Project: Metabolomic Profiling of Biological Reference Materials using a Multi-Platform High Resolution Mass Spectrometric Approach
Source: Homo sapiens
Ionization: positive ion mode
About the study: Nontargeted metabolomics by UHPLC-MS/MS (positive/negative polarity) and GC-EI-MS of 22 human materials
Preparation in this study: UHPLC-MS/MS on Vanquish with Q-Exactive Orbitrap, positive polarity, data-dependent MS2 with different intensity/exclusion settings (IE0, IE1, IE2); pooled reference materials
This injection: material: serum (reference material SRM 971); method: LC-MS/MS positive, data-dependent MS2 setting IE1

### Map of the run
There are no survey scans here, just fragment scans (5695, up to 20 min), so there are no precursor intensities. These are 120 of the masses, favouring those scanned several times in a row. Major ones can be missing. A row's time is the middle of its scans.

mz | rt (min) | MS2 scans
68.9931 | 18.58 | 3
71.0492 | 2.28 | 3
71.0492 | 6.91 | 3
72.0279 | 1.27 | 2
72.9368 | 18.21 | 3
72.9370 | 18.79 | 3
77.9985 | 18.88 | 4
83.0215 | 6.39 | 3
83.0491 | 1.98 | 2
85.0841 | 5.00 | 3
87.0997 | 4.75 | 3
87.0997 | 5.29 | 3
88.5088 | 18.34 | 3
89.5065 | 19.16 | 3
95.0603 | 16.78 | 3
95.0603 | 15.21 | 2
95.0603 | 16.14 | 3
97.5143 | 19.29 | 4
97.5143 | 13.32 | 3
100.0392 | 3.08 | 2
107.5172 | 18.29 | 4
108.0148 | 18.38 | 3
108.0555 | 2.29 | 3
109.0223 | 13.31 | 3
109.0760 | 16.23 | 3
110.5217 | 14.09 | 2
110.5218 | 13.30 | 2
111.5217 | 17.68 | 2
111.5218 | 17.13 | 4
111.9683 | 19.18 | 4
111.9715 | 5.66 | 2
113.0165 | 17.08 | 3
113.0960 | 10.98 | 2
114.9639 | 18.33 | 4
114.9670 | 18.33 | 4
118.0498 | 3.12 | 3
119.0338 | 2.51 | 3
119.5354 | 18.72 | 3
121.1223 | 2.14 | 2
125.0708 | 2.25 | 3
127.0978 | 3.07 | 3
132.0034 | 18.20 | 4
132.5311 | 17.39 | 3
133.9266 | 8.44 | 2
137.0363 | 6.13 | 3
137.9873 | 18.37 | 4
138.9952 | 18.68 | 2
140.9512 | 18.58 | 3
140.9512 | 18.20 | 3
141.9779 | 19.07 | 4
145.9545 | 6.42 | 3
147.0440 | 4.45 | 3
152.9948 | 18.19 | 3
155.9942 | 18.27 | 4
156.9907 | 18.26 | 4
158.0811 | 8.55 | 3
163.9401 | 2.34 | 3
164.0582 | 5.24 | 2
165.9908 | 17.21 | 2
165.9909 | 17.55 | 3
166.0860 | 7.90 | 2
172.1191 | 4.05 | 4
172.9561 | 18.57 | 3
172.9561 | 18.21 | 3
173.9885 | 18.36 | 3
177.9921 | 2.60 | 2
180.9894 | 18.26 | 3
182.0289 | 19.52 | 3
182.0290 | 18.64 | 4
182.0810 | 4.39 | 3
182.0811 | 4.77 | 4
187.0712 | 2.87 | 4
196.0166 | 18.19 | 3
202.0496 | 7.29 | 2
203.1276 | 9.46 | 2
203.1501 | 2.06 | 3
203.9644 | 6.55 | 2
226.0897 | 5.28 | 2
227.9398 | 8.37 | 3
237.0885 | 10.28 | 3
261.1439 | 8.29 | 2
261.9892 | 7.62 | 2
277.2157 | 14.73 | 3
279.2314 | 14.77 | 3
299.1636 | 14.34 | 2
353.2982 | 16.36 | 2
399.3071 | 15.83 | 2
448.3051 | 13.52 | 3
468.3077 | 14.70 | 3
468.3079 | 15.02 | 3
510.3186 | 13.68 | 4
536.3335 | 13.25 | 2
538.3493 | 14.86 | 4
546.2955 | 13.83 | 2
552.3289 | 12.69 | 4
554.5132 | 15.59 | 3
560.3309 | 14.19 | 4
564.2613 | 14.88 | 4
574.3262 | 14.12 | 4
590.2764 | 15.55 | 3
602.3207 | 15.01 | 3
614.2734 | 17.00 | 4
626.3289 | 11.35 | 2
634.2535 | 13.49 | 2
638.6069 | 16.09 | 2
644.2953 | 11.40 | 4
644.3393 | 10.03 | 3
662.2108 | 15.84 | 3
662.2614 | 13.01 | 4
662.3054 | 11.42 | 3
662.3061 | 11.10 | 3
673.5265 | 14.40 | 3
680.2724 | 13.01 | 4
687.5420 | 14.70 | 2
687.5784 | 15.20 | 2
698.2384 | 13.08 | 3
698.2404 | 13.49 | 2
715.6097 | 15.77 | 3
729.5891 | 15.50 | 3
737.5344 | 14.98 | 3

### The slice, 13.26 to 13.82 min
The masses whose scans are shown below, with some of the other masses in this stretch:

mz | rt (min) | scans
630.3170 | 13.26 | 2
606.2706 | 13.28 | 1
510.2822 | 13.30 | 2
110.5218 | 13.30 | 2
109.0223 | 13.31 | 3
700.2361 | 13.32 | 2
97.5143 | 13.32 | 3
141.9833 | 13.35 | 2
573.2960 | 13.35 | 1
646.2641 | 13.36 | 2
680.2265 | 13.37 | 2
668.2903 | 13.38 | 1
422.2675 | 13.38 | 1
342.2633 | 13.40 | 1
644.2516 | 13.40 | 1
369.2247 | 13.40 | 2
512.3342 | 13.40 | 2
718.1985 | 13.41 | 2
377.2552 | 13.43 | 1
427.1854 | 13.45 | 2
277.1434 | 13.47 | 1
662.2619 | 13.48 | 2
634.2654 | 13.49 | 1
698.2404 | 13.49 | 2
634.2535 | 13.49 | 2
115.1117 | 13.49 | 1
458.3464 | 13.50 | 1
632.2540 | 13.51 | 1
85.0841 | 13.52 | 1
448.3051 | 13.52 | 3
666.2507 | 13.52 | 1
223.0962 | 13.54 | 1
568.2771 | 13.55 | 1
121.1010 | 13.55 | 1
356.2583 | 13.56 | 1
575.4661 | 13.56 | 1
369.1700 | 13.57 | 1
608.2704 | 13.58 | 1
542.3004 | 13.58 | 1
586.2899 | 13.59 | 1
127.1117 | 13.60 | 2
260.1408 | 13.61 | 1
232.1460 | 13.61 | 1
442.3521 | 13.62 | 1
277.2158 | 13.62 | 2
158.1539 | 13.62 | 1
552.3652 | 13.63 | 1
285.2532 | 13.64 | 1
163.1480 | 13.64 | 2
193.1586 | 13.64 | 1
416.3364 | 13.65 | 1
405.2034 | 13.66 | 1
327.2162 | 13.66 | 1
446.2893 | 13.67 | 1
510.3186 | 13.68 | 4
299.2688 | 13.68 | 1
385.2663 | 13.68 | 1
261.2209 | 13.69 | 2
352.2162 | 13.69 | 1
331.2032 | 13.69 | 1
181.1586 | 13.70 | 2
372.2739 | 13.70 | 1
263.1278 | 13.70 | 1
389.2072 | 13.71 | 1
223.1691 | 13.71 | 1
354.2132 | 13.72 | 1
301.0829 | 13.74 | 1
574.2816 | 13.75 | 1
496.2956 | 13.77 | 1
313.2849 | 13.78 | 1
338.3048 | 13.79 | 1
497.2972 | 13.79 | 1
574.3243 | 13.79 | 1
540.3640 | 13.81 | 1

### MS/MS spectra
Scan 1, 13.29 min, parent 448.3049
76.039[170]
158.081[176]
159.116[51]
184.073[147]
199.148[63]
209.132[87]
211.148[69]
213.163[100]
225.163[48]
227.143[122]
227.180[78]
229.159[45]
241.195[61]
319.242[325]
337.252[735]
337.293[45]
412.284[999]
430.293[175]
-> Level 2: glycocholic acid | C26H43NO6 | [M+H-H2O]+ | C(CC(C)C1CCC2C3C(O)CC4CC(O)CCC4(C)C3CC(O)C12C)C(=O)NCC(=O)O.
Peak assignments:
  76.039 C2H6NO2+
  158.081 C7H12NO3+
  159.116 C12H15+
  199.148 C15H19+
  209.132 C16H17+
  211.148 C16H19+
  213.163 C16H21+
  225.163 C17H21+
  227.143 C16H19O+
  227.180 C17H23+
  229.159 C16H21O+
  241.195 C18H25+
  319.242 C24H31+
  337.252 C24H33O+
  412.284 C26H38NO3+ (2 H2O lost)

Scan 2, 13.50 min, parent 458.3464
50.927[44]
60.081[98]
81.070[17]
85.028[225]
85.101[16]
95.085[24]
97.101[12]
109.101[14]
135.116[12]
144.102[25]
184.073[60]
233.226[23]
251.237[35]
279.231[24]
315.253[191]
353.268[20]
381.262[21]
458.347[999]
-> Fragments are those of a acylcarnitine. Mass fits CAR 18:1;O2, C25H47NO6, as [M+H]+. The places of the oxygens and of any double bond are not determined.
Peak assignments:
  60.081 C3H10N+
  81.070 C6H9+
  85.028 C4H5O2+
  85.101 C6H13+
  95.085 C7H11+
  97.101 C7H13+
  109.101 C8H13+
  135.116 C10H15+
  144.102 C7H14NO2+
  233.226 C17H29+
  251.237 C17H31O+
  279.231 C18H31O2+ (C7H17NO4 lost)
  315.253 C18H35O4+ (C7H13NO2 lost)
  353.268 C21H37O4+ (C4H11NO2 lost)
  458.347 C25H48NO6+ precursor

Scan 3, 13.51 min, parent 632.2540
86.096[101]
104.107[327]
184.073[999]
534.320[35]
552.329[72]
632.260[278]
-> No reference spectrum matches. Formula: undetermined. Low-mass fragments fit 104.107 C5H14NO+, 86.096 C5H12N+.

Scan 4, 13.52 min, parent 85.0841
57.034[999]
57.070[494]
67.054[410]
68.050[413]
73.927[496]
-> Ion formula C5H10N+; adduct and structure open. What was isolated is the M+1 isotope of that ion.

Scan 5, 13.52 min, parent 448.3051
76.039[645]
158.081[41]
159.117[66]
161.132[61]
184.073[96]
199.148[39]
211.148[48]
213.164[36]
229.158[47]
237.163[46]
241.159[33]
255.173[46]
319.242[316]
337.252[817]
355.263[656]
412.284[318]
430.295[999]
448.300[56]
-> Ion formula C26H42NO5+; adduct and structure open. (p = 1.00). Likely class: Steroids and steroid derivatives.
Peak assignments:
  76.039 C2H6NO2+
  158.081 C7H12NO3+
  159.117 C12H15+
  161.132 C12H17+
  211.148 C16H19+
  229.158 C16H21O+
  237.163 C18H21+
  255.173 C18H23O+ (C8H19NO4 lost)
  319.242 C24H31+
  337.252 C24H33O+
  355.263 C24H35O2+ (C2H7NO3 lost)
  412.284 C26H38NO3+ (2 H2O lost)
  430.295 C26H40NO4+ (H2O lost)
  448.300 C26H42NO5+ precursor

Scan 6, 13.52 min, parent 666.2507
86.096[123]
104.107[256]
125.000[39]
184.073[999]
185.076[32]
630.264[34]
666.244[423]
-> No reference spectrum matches. Formula: undetermined. Low-mass fragments fit 104.107 C5H14NO+, 86.096 C5H12N+.

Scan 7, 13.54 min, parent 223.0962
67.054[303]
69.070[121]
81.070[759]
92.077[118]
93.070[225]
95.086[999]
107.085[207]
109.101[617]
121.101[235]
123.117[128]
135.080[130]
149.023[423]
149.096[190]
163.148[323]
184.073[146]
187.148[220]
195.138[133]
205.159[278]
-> C12H15O4+; most likely C12H14O4 as [M+H]+. No structure assigned. (p = 0.98). Likely class: Benzene and substituted derivatives.
Peak assignments:
  67.054 C5H7+ (C7H8O4 lost)
  69.070 C5H9+ (C7H6O4 lost)
  81.070 C6H9+ (C6H6O4 lost)
  93.070 C7H9+ (C5H6O4 lost)
  95.086 C7H11+ (C5H4O4 lost)
  107.085 C8H11+ (C4H4O4 lost)
  109.101 C8H13+ (C4H2O4 lost)
  121.101 C9H13+ (C3H2O4 lost)
  123.117 C9H15+ (C3O4 lost)
  135.080 C9H11O+ (C3H4O3 lost)
  149.023 C8H5O3+ (C4H10O lost)
  149.096 C10H13O+ (C2H2O3 lost)

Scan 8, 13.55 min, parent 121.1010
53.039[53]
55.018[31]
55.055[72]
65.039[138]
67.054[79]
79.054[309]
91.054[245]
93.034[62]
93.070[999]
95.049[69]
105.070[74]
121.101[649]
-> Ion formula C9H13+; adduct and structure open. (p = 1.00).
Peak assignments:
  53.039 C4H5+ (C5H8 lost)
  55.055 C4H7+ (C5H6 lost)
  65.039 C5H5+ (C4H8 lost)
  67.054 C5H7+ (C4H6 lost)
  79.054 C6H7+ (C3H6 lost)
  91.054 C7H7+ (C2H6 lost)
  93.070 C7H9+ (C2H4 lost)
  105.070 C8H9+ (CH4 lost)
  121.101 C9H13+ precursor

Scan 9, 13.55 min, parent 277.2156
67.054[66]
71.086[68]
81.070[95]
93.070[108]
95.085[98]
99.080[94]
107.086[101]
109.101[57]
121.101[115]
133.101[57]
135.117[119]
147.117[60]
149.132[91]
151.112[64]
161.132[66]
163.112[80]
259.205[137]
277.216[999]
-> Ion formula C18H29O2+; adduct and structure open. (p = 1.00). Likely class: Fatty Acyls.
Peak assignments:
  67.054 C5H7+
  71.086 C5H11+
  81.070 C6H9+ (C12H20O2 lost)
  93.070 C7H9+ (C11H20O2 lost)
  95.085 C7H11+ (C11H18O2 lost)
  99.080 C6H11O+ (C12H18O lost)
  107.086 C8H11+ (C10H18O2 lost)
  109.101 C8H13+ (C10H16O2 lost)
  121.101 C9H13+ (C9H16O2 lost)
  133.101 C10H13+ (C8H16O2 lost)
  135.117 C10H15+ (C8H14O2 lost)
  147.117 C11H15+ (C7H14O2 lost)
  149.132 C11H17+ (C7H12O2 lost)
  151.112 C10H15O+ (C8H14O lost)
  161.132 C12H17+ (C6H12O2 lost)
  163.112 C11H15O+ (C7H14O lost)
  259.205 C18H27O+ (H2O lost)
  277.216 C18H29O2+ precursor

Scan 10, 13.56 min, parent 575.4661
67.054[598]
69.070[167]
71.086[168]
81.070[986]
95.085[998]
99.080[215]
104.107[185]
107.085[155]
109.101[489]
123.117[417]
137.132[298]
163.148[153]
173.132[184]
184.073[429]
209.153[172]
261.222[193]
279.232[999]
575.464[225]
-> Best formula C36H62O5 as [M+H]+; not identified further.
Peak assignments:
  67.054 C5H7+
  69.070 C5H9+
  71.086 C5H11+
  81.070 C6H9+
  95.085 C7H11+
  99.080 C6H11O+
  107.085 C8H11+
  109.101 C8H13+
  123.117 C9H15+
  137.132 C10H17+
  163.148 C12H19+
  173.132 C13H17+
  209.153 C13H21O2+
  261.222 C18H29O+
  279.232 C18H31O2+
  575.464 C36H63O5+ precursor

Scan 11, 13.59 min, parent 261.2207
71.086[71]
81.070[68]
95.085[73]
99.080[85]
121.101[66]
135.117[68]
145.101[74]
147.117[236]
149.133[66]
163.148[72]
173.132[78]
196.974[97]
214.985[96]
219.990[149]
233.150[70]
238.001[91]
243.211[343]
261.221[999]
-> Ion formula C18H29O+; adduct and structure open. (p = 1.00).
Peak assignments:
  71.086 C5H11+ (C13H18O lost)
  81.070 C6H9+ (C12H20O lost)
  95.085 C7H11+ (C11H18O lost)
  99.080 C6H11O+ (C12H18 lost)
  121.101 C9H13+ (C9H16O lost)
  135.117 C10H15+ (C8H14O lost)
  145.101 C11H13+ (C7H16O lost)
  147.117 C11H15+ (C7H14O lost)
  149.133 C11H17+ (C7H12O lost)
  163.148 C12H19+ (C6H10O lost)
  173.132 C13H17+ (C5H12O lost)
  243.211 C18H27+ (H2O lost)
  261.221 C18H29O+ precursor

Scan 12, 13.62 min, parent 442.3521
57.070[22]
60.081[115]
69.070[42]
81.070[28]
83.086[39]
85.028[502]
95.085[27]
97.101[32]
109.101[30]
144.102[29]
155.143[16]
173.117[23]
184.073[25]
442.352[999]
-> CAR 18:1;O, C25H47NO5, [M+H]+; acylcarnitine by its class-specific fragments.
Peak assignments:
  57.070 C4H9+
  60.081 C3H10N+
  69.070 C5H9+
  81.070 C6H9+
  83.086 C6H11+
  85.028 C4H5O2+
  95.085 C7H11+
  97.101 C7H13+
  109.101 C8H13+
  144.102 C7H14NO2+
  173.117 C9H17O3+
  442.352 C25H48NO5+ precursor

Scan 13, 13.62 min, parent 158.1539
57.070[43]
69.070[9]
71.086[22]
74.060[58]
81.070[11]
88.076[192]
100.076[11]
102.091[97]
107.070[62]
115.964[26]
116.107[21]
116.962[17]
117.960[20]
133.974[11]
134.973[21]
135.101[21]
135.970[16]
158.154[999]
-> C9H20NO+; most likely C9H19NO as [M+H]+. No structure assigned. (p = 0.93).
Ranked candidates for C9H19NO [M+H]+:
  Nonanamide, CCCCCCCCC(N)=O 32%
  none of these 68%
Peak assignments:
  57.070 C4H9+ (C5H11NO lost)
  69.070 C5H9+ (C4H11NO lost)
  71.086 C5H11+ (C4H9NO lost)
  74.060 C3H8NO+ (C6H12 lost)
  81.070 C6H9+
  88.076 C4H10NO+ (C5H10 lost)
  100.076 C5H10NO+ (C4H10 lost)
  102.091 C5H12NO+ (C4H8 lost)
  116.107 C6H14NO+ (C3H6 lost)
  158.154 C9H20NO+ precursor

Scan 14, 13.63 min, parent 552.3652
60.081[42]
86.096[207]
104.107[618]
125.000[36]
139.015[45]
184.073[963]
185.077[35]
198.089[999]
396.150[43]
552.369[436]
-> Ion formula C27H55NO8P+; adduct and structure open. (p = 1.00).
Peak assignments:
  60.081 C3H10N+
  86.096 C5H12N+
  104.107 C5H14NO+
  139.015 C3H8O4P+
  184.073 C5H15NO4P+
  198.089 C6H17NO4P+
  552.369 C27H55NO8P+ precursor

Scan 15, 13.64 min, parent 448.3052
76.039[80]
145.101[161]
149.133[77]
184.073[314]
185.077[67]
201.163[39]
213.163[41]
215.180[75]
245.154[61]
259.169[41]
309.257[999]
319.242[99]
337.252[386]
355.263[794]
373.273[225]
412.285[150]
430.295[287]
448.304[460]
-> The ion is best explained as C26H42NO5+.
Peak assignments:
  76.039 C2H6NO2+
  145.101 C11H13+
  149.133 C11H17+
  213.163 C16H21+
  215.180 C16H23+
  245.154 C16H21O2+
  259.169 C17H23O2+ (C9H19NO3 lost)
  309.257 C23H33+ (C3H9NO5 lost)
  319.242 C24H31+
  337.252 C24H33O+
  355.263 C24H35O2+ (C2H7NO3 lost)
  373.273 C24H37O3+ (C2H5NO2 lost)
  412.285 C26H38NO3+ (2 H2O lost)
  430.295 C26H40NO4+ (H2O lost)
  448.304 C26H42NO5+ precursor

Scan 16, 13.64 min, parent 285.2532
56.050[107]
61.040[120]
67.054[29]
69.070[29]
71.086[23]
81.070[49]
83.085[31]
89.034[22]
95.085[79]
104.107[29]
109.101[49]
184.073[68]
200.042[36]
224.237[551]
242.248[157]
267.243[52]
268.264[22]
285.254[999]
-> Ion formula C16H33N2O2+; adduct and structure open. (p = 0.99).
Peak assignments:
  56.050 C3H6N+
  67.054 C5H7+
  69.070 C5H9+
  71.086 C5H11+
  81.070 C6H9+
  83.085 C6H11+
  89.034 C2H5N2O2+ (C14H28 lost)
  95.085 C7H11+ (C9H22N2O2 lost)
  104.107 C5H14NO+ (C11H19NO lost)
  109.101 C8H13+ (C8H20N2O2 lost)
  224.237 C15H30N+ (CH3NO2 lost)
  242.248 C15H32NO+ (HNCO lost)
  267.243 C16H31N2O+ (H2O lost)
  285.254 C16H33N2O2+ precursor

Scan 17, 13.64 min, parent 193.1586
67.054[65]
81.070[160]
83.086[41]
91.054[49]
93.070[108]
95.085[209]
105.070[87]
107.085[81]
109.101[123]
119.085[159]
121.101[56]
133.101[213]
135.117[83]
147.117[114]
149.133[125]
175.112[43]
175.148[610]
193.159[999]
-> Level 3: related to the [M+H-2H2O]+ ion of 12-Hydroxy lauric acid, O=C(O)CCCCCCCCCCCO, with +C (+12.0000 Da). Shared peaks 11, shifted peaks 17. That gives C13H21O+. Treat the relationship as a lead only.
Peak assignments:
  67.054 C5H7+ (C8H14O lost)
  81.070 C6H9+ (C7H12O lost)
  83.086 C6H11+ (C7H10O lost)
  91.054 C7H7+ (C6H14O lost)
  93.070 C7H9+ (C6H12O lost)
  95.085 C7H11+ (C6H10O lost)
  105.070 C8H9+ (C5H12O lost)
  107.085 C8H11+ (C5H10O lost)
  109.101 C8H13+ (C5H8O lost)
  119.085 C9H11+ (C4H10O lost)
  121.101 C9H13+ (C4H8O lost)
  133.101 C10H13+ (C3H8O lost)
  135.117 C10H15+ (C3H6O lost)
  147.117 C11H15+ (C2H6O lost)
  149.133 C11H17+ (C2H4O lost)
  175.148 C13H19+ (H2O lost)
  193.159 C13H21O+ precursor

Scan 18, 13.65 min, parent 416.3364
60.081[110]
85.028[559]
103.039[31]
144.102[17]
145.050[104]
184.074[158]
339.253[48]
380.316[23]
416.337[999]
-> acylcarnitine; CAR 16:0;O; C23H45NO5; [M+H]+. The places of the oxygens and of any double bond are not determined.
Peak assignments:
  60.081 C3H10N+
  85.028 C4H5O2+
  103.039 C4H7O3+
  145.050 C6H9O4+
  339.253 C20H35O4+
  380.316 C23H42NO3+ (2 H2O lost)
  416.337 C23H46NO5+ precursor

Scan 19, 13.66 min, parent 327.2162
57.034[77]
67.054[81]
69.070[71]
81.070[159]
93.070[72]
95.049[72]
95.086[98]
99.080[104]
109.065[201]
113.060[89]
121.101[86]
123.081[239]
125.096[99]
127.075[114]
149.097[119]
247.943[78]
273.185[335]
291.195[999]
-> Ion formula C18H31O5+; adduct and structure open. (p = 1.00).
Peak assignments:
  57.034 C3H5O+
  67.054 C5H7+
  69.070 C5H9+
  81.070 C6H9+
  93.070 C7H9+
  95.049 C6H7O+
  95.086 C7H11+
  99.080 C6H11O+
  109.065 C7H9O+
  113.060 C6H9O2+
  121.101 C9H13+
  123.081 C8H11O+
  125.096 C8H13O+
  127.075 C7H11O2+
  149.097 C10H13O+ (C8H18O4 lost)
  273.185 C18H25O2+ (3 H2O lost)
  291.195 C18H27O3+ (2 H2O lost)

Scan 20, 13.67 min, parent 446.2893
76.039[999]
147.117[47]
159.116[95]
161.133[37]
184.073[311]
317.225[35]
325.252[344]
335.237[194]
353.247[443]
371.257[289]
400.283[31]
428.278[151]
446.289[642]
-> Level 4: C26H40NO5+.
Peak assignments:
  76.039 C2H6NO2+
  147.117 C11H15+
  159.116 C12H15+
  325.252 C23H33O+ (C3H7NO4 lost)
  335.237 C24H31O+
  353.247 C24H33O2+ (C2H7NO3 lost)
  371.257 C24H35O3+ (C2H5NO2 lost)
  446.289 C26H40NO5+ precursor

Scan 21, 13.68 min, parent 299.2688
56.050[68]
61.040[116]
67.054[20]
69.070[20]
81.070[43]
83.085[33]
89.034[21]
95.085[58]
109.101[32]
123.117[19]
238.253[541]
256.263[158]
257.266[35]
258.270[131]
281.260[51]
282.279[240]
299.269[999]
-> Ion formula C17H35N2O2+; adduct and structure open. (p = 0.98).
Peak assignments:
  56.050 C3H6N+
  81.070 C6H9+
  83.085 C6H11+
  95.085 C7H11+
  109.101 C8H13+ (C9H22N2O2 lost)
  238.253 C16H32N+ (CH3NO2 lost)
  256.263 C16H34NO+ (HNCO lost)
  281.260 C17H33N2O+ (H2O lost)
  299.269 C17H35N2O2+ precursor

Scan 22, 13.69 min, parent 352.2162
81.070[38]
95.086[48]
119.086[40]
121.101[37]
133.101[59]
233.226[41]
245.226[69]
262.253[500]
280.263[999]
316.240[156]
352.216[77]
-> Ion formula probably C18H36Cl2NO+. Another ion of the same compound would help confirm this. Much of the strong signal is not assigned to this ion.

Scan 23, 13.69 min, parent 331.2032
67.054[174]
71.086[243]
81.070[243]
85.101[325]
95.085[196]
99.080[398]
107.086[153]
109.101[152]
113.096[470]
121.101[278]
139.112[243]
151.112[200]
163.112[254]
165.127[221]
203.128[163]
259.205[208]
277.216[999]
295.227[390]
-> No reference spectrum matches. Tentative formulas, best first: C18H32ClO3+ 0.12. Losses from the precursor: HCl to 295.227. Low-mass fragments fit 165.127 C11H17O+, 163.112 C11H15O+, 151.112 C10H15O+, 139.112 C9H15O+, 121.101 C9H13+, 113.096 C7H13O+, 109.101 C8H13+, 107.086 C8H11+, 99.080 C6H11O+, 95.085 C7H11+, 85.101 C6H13+, 81.070 C6H9+, 71.086 C5H11+, 67.054 C5H7+.

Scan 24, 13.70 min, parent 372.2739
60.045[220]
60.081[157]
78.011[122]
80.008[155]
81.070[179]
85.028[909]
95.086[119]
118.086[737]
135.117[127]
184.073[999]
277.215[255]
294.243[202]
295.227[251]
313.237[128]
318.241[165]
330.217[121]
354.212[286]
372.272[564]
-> Level 3: CAR 13:1;O | C20H37NO5 | [M+H]+. Only the carbons, unsaturation and extra oxygens of the chain are known.
Peak assignments:
  60.045 C2H6NO+
  60.081 C3H10N+
  81.070 C6H9+
  85.028 C4H5O2+
  95.086 C7H11+
  118.086 C5H12NO2+
  135.117 C10H15+
  277.215 C18H29O2+
  294.243 C18H32NO2+ (C2H6O3 lost)
  295.227 C18H31O3+ (C2H7NO2 lost)
  313.237 C18H33O4+ (C2H5NO lost)
  372.272 C20H38NO5+ precursor

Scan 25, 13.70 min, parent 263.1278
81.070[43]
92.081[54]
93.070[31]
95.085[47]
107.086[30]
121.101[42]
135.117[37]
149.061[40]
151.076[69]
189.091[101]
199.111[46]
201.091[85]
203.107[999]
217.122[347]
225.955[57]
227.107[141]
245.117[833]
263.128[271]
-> C15H19O4+; most likely C15H18O4 as [M+H]+. No structure assigned. (p = 0.71).
Ranked candidates for C15H18O4 [M+H]+:
  CC(=CCC1=CC(=O)C(C)=C(C)C1=O)CCC(=O)O 9%
  Cc1c(O)cc(C=CC2(C)CCC(=O)O2)c(O)c1C 8%
  none of these 83%
Peak assignments:
  81.070 C6H9+ (C9H10O4 lost)
  95.085 C7H11+ (C8H8O4 lost)
  121.101 C9H13+ (C6H6O4 lost)
  149.061 C9H9O2+ (C6H10O2 lost)
  151.076 C9H11O2+ (C6H8O2 lost)
  189.091 C12H13O2+ (C3H6O2 lost)
  199.111 C14H15O+ (CH2O2 + H2O lost)
  201.091 C13H13O2+ (C2H6O2 lost)
  203.107 C13H15O2+ (C2H4O2 lost)
  217.122 C14H17O2+ (CH2O2 lost)
  227.107 C15H15O2+ (2 H2O lost)
  245.117 C15H17O3+ (H2O lost)
  263.128 C15H19O4+ precursor

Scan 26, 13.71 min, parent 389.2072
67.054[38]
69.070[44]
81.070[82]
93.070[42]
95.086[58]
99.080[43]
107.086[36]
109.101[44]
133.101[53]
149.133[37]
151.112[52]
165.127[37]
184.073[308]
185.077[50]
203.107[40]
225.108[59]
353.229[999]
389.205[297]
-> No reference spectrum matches. Formula: undetermined. Low-mass fragments fit 151.112 C10H15O+, 133.101 C10H13+, 95.086 C7H11+, 81.070 C6H9+.

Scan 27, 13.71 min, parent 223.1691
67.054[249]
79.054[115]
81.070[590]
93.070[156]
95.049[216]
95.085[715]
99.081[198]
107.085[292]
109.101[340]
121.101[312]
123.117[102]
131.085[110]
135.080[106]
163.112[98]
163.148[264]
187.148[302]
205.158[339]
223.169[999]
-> Ion formula C14H23O2+; adduct and structure open. (p = 1.00).
Peak assignments:
  67.054 C5H7+ (C9H16O2 lost)
  79.054 C6H7+ (C8H16O2 lost)
  81.070 C6H9+ (C8H14O2 lost)
  93.070 C7H9+ (C7H14O2 lost)
  95.049 C6H7O+ (C8H16O lost)
  95.085 C7H11+ (C7H12O2 lost)
  99.081 C6H11O+ (C8H12O lost)
  107.085 C8H11+ (C6H12O2 lost)
  109.101 C8H13+ (C6H10O2 lost)
  121.101 C9H13+ (C5H10O2 lost)
  123.117 C9H15+ (C5H8O2 lost)
  135.080 C9H11O+ (C5H12O lost)
  163.112 C11H15O+ (C3H8O lost)
  163.148 C12H19+ (C2H4O2 lost)
  187.148 C14H19+ (2 H2O lost)
  205.158 C14H21O+ (H2O lost)
  223.169 C14H23O2+ precursor

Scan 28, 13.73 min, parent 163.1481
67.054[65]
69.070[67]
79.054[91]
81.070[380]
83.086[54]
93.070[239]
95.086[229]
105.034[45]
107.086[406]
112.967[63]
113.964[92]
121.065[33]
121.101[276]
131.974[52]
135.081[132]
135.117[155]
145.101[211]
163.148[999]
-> Ion formula C12H19+; adduct and structure open. (p = 1.00).
Peak assignments:
  67.054 C5H7+ (C7H12 lost)
  69.070 C5H9+ (C7H10 lost)
  79.054 C6H7+ (C6H12 lost)
  81.070 C6H9+ (C6H10 lost)
  83.086 C6H11+ (C6H8 lost)
  93.070 C7H9+ (C5H10 lost)
  95.086 C7H11+ (C5H8 lost)
  107.086 C8H11+ (C4H8 lost)
  121.101 C9H13+ (C3H6 lost)
  135.117 C10H15+ (C2H4 lost)
  163.148 C12H19+ precursor

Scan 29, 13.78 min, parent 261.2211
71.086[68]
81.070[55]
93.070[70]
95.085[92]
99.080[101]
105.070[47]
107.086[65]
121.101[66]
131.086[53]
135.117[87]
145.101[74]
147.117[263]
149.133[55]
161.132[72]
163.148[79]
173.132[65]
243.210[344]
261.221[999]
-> Ion formula C18H29O+; adduct and structure open. (p = 1.00). Likely class: Fatty Acyls.
Peak assignments:
  71.086 C5H11+ (C13H18O lost)
  81.070 C6H9+ (C12H20O lost)
  93.070 C7H9+ (C11H20O lost)
  95.085 C7H11+ (C11H18O lost)
  99.080 C6H11O+ (C12H18 lost)
  105.070 C8H9+ (C10H20O lost)
  107.086 C8H11+ (C10H18O lost)
  121.101 C9H13+ (C9H16O lost)
  131.086 C10H11+ (C8H18O lost)
  135.117 C10H15+ (C8H14O lost)
  145.101 C11H13+ (C7H16O lost)
  147.117 C11H15+ (C7H14O lost)
  149.133 C11H17+ (C7H12O lost)
  161.132 C12H17+ (C6H12O lost)
  163.148 C12H19+ (C6H10O lost)
  173.132 C13H17+ (C5H12O lost)
  243.210 C18H27+ (H2O lost)
  261.221 C18H29O+ precursor

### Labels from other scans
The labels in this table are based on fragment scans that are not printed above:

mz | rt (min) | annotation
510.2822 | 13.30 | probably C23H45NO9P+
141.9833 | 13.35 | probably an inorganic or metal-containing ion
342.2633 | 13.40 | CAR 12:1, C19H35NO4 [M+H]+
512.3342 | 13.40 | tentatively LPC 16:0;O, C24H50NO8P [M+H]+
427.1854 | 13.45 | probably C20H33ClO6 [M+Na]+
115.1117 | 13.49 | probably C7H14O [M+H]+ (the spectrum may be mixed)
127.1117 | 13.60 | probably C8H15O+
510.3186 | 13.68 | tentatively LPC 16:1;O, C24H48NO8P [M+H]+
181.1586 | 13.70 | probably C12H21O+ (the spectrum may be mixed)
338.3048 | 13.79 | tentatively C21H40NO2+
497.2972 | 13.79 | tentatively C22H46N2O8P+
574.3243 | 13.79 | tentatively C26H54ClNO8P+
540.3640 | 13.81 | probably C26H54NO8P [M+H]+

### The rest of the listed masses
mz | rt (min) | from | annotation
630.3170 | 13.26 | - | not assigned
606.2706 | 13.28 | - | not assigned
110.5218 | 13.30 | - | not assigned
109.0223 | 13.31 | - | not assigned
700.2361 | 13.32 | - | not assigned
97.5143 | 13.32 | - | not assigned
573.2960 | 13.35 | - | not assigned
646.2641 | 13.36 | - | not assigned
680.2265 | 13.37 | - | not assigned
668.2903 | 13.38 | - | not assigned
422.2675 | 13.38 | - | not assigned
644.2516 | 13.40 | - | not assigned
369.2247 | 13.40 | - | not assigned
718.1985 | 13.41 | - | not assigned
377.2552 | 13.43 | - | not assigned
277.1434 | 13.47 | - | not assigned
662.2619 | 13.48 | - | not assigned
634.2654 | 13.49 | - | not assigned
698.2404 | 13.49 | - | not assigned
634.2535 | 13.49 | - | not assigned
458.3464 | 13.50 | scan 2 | CAR 18:1;O2, C25H47NO6 [M+H]+
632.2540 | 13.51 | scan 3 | not assigned
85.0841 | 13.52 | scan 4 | perhaps an isotope peak of C5H10N+
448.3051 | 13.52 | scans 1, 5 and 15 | putatively glycocholic acid, C26H43NO6 [M+H-H2O]+
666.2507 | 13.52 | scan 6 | not assigned
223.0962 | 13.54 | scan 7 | probably C12H14O4 [M+H]+
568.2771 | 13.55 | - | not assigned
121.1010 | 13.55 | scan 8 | C9H13+
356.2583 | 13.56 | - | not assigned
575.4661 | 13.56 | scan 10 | probably C36H62O5 [M+H]+
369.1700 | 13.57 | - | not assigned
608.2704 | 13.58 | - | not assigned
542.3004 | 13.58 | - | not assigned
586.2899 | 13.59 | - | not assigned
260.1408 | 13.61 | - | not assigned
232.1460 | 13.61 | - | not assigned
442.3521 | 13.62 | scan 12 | CAR 18:1;O, C25H47NO5 [M+H]+
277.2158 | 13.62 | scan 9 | C18H29O2+
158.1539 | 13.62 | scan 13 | probably C9H19NO [M+H]+
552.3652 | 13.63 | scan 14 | C27H55NO8P+
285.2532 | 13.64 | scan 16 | C16H33N2O2+
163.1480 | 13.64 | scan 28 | C12H19+
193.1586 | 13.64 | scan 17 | C13H21O+
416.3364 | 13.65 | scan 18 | CAR 16:0;O, C23H45NO5 [M+H]+
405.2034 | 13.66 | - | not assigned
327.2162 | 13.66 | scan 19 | C18H31O5+
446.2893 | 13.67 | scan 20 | C26H40NO5+
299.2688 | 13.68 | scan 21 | C17H35N2O2+
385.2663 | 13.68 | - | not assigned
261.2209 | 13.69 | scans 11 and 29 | C18H29O+
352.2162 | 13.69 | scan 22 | tentatively C18H36Cl2NO+ (the spectrum may be mixed)
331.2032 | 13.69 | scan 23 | not assigned
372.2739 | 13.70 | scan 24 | CAR 13:1;O, C20H37NO5 [M+H]+
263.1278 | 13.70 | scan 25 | probably C15H18O4 [M+H]+
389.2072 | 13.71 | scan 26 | not assigned
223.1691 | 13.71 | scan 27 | C14H23O2+
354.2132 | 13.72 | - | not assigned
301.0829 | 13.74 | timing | probably [M+K]+ of the molecule that gives 263.1278 (C15H18O4)
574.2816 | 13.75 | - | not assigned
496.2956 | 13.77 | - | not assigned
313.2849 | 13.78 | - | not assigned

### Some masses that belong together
- At 13.70 min, 2 masses probably come from one molecule, C15H18O4: 263.1278 [M+H]+ and 301.0829 [M+K]+.